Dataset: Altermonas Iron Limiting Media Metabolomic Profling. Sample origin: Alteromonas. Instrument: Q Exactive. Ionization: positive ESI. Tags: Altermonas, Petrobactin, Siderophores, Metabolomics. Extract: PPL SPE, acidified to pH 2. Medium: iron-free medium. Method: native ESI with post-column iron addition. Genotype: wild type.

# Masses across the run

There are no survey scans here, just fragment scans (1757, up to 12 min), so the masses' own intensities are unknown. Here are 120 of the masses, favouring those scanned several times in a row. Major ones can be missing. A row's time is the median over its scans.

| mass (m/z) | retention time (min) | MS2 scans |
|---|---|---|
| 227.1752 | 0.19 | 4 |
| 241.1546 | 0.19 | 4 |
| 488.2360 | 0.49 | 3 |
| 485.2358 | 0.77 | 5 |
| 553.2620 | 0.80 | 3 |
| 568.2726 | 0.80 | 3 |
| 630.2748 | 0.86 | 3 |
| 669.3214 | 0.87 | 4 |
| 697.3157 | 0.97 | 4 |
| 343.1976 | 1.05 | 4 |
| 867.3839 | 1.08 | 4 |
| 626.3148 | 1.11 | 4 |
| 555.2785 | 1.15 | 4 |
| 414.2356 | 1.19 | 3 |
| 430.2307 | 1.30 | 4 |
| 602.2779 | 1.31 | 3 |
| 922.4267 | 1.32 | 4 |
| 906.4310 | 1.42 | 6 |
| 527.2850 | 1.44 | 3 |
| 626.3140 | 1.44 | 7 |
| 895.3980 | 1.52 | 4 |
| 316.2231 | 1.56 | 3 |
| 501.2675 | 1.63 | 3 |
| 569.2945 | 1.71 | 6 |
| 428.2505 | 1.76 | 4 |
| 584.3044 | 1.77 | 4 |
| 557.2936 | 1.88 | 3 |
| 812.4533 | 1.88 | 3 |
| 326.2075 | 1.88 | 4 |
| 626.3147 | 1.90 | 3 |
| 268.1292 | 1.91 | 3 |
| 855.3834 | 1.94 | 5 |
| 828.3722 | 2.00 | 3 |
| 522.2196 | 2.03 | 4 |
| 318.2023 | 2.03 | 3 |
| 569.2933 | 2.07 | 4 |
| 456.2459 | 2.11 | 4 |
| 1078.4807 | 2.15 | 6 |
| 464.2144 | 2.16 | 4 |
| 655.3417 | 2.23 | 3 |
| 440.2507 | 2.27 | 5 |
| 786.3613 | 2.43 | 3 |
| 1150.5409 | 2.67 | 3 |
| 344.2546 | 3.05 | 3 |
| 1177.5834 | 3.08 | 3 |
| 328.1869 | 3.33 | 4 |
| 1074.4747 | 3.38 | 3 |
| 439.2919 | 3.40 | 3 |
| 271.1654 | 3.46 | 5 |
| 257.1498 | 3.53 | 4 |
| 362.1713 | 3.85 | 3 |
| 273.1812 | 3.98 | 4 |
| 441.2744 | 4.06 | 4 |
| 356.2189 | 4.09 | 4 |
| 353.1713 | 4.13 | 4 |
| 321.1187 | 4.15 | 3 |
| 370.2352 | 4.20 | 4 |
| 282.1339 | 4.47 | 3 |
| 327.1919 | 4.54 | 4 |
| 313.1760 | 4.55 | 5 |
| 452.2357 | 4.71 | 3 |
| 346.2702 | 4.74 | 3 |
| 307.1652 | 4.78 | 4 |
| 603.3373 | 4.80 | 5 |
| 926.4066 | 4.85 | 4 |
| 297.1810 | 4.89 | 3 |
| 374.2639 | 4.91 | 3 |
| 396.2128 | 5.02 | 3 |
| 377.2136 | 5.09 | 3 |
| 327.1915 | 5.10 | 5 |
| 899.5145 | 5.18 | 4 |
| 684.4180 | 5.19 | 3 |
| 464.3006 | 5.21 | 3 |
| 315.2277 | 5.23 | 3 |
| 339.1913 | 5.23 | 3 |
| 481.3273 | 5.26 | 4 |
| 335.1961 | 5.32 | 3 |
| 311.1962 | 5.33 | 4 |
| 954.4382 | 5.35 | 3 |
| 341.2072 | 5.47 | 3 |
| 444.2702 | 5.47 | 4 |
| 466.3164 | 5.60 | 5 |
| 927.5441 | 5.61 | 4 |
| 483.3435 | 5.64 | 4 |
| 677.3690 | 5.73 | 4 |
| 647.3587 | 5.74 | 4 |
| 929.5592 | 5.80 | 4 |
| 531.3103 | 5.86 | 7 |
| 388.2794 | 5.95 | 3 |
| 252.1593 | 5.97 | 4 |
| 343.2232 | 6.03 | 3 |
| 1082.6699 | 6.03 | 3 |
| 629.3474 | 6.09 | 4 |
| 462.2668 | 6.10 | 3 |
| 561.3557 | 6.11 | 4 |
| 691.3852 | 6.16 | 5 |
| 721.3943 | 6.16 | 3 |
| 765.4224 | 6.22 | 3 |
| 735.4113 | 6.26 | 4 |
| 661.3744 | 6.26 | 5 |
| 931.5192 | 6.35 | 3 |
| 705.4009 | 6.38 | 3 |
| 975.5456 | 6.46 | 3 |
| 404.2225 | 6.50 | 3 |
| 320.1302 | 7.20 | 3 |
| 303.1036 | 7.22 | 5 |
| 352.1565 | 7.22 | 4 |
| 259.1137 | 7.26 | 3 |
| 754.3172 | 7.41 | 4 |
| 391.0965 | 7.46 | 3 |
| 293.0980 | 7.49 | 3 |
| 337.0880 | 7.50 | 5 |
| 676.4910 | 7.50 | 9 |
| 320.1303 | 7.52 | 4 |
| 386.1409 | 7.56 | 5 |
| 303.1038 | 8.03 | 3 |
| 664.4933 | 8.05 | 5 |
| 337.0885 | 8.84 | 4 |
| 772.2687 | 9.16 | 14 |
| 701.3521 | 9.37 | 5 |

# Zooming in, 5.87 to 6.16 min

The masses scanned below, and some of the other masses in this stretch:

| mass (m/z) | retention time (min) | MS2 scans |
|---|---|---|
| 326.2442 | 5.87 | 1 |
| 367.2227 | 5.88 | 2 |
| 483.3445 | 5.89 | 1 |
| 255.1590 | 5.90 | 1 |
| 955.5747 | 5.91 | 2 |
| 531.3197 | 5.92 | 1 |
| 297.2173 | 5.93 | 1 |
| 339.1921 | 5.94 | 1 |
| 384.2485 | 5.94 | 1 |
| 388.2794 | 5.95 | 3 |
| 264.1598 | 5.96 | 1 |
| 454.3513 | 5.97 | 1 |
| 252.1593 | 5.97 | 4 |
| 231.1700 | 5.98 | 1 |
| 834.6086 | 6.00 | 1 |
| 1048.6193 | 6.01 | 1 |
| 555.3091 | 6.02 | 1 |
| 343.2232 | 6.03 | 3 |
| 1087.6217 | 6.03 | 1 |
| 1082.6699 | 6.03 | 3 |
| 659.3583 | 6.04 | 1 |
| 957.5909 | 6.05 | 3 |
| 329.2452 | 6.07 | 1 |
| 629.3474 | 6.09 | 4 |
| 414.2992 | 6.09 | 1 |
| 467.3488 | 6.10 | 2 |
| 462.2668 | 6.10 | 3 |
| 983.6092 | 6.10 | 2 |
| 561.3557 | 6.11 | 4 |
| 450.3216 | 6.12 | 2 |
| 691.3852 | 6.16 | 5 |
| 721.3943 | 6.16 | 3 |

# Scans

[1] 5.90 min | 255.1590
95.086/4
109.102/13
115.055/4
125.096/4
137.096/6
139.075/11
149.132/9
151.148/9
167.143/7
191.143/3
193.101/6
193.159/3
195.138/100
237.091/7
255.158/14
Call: Ion C14H23O4+, likely [M+H]+ of C14H22O4; structure open.

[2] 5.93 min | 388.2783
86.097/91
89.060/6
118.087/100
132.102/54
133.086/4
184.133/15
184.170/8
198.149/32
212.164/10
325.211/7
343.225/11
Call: Fragments with one fitting formula: 132.102 C6H14NO2+, 118.087 C5H12NO2+, 89.060 C4H9O2+, 86.097 C5H12N+.

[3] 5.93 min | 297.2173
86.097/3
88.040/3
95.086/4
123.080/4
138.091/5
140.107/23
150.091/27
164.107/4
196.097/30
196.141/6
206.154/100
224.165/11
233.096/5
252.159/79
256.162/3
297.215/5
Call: Mass differences fit C2H7N to 252.159, C3H9NO2 to 206.154. Ion C16H29N2O3+, likely [M+H]+ of C16H28N2O3; structure open.
Chance of each structure for C16H28N2O3 [M+H]+: CC(C)CN(CCN(C)C)C(=O)C1CC=CCC1C(=O)O, p=13% | other, p=87%

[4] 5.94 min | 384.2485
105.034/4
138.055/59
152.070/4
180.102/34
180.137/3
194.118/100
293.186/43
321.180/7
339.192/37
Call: Mass differences fit C2H7N to 339.192, C3H9NO2 to 293.186. Ion formula probably C19H34N3O5+. This ion alone may not settle the call.

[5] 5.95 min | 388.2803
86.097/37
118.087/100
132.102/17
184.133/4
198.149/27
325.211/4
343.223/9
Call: Fragments with one fitting formula: 132.102 C6H14NO2+, 118.087 C5H12NO2+, 86.097 C5H12N+. Tentative formulas, best first: C19H38N3O5+ 0.79. Top candidate: [M+H]+ of C19H37N3O5.

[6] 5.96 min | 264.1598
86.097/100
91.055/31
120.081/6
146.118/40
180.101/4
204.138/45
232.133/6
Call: Ion C15H22NO3+, likely [M+H]+ of C15H21NO3; structure open. Class: Carboxylic acids and derivatives.

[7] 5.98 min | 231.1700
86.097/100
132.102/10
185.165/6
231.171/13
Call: Tentatively H-Ile-Val-OH, CCC(C)C(N)C(=O)NC(C(=O)O)C(C)C or a related isomer (C11H22N2O3, [M+H]+). Class: Carboxylic acids and derivatives.
Chance of each structure for C11H22N2O3 [M+H]+: H-Ile-Val-OH, CCC(C)C(N)C(=O)NC(C(=O)O)C(C)C, p=26% | Leucylvaline, CC(C)CC(N)C(=O)NC(C(=O)O)C(C)C, p=6% | other, p=68%

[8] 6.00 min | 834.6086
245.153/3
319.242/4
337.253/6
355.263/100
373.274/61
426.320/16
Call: Peaks explained: 373.274 C24H37O3+, 355.263 C24H35O2+. Composition C48H84NO10+; not identified further.

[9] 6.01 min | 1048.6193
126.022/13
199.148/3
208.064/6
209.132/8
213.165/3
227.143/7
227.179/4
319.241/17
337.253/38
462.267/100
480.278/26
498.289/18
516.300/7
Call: Composition C52H94N3O14S2+; not identified further. This ion alone may not settle the call.

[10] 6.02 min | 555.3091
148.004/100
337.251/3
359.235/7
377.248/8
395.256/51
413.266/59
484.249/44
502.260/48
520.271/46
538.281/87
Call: Mass differences fit NH3 to 538.281, H2O + NH3 to 520.271. Tentative formulas, best first: C26H48N2NaO7S+ 0.20.

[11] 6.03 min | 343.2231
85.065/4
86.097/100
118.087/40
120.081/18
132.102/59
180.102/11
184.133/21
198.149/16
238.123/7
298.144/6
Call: Ion C17H31N2O5+, likely [M+H]+ of C17H30N2O5; structure open. Class: Carboxylic acids and derivatives.
Chance of each structure for C17H30N2O5 [M+H]+: CC(C)CC(=O)C(=O)NC(CC(C)C)C(=O)NC(C(=O)O)C(C)C (in silico), p=7% | CCC(C)C(=O)C(=O)NC(CC(C)C)C(=O)NC(C(=O)O)C(C)C (in silico), p=3% | other, p=90%

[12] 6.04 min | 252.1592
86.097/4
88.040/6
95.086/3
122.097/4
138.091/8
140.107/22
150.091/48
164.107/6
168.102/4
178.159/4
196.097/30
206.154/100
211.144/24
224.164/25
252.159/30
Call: Composition C14H22NO3+; not identified further.

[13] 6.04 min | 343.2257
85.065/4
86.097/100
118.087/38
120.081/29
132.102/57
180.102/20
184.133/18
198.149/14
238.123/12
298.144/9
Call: Fragments with one fitting formula: 132.102 C6H14NO2+, 120.081 C8H10N+, 118.087 C5H12NO2+, 86.097 C5H12N+.

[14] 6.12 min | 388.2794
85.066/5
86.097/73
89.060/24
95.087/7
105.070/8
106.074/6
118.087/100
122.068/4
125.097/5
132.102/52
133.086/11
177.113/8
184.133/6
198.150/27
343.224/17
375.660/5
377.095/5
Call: Fragments with one fitting formula: 133.086 C6H13O3+, 132.102 C6H14NO2+, 118.087 C5H12NO2+, 89.060 C4H9O2+, 86.097 C5H12N+. Tentative formulas, best first: C19H38N3O5+ 0.10.

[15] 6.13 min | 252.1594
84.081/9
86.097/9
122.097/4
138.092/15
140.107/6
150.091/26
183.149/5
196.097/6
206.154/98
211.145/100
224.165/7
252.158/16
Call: Mass differences fit CH2O2 to 206.154. Composition C14H22NO3+; not identified further.

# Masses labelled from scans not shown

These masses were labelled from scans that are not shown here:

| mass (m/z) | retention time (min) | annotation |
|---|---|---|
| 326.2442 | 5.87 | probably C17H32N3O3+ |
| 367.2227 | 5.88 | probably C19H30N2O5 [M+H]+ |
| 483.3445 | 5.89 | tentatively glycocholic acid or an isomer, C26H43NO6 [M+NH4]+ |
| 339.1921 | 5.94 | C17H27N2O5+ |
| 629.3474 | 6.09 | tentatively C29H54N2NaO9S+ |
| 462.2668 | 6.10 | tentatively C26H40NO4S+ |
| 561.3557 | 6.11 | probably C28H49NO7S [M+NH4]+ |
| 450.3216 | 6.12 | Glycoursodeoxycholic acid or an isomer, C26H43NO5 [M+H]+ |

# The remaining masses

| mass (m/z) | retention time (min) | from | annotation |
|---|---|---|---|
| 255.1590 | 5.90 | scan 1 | probably C14H22O4 [M+H]+ |
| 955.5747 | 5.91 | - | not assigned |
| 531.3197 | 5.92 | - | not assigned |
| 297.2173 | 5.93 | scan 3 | probably C16H28N2O3 [M+H]+ |
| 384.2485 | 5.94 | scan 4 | tentatively C19H34N3O5+ |
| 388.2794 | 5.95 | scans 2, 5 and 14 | not assigned |
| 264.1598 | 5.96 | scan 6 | probably C15H21NO3 [M+H]+ |
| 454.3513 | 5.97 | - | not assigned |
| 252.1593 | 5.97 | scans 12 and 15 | C14H22NO3+ |
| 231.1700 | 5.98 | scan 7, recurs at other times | tentatively H-Ile-Val-OH or an isomer, C11H22N2O3 [M+H]+ (perhaps background, or a peak's tail) |
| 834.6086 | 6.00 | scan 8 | C48H84NO10+ |
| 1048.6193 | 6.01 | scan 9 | probably C52H94N3O14S2+ |
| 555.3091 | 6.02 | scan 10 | not assigned |
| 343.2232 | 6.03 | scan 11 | probably C17H30N2O5 [M+H]+ |
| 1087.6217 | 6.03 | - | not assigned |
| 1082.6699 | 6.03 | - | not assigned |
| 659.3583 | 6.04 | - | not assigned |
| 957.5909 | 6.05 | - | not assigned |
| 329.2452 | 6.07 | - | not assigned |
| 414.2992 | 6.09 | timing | probably [M+H-2H2O]+ of the molecule that gives 450.3216 (Glycoursodeoxycholic acid or an isomer) |
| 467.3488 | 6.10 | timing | probably [M+NH4]+ of the molecule that gives 450.3216 (Glycoursodeoxycholic acid or an isomer) |
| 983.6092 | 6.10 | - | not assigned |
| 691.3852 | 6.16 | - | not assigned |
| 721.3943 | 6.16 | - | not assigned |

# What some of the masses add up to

- At 6.12 min, 3 masses probably come from one molecule, Glycoursodeoxycholic acid or an isomer (C26H43NO5): 450.3216 [M+H]+, 467.3488 [M+NH4]+ and 414.2992 [M+H-2H2O]+.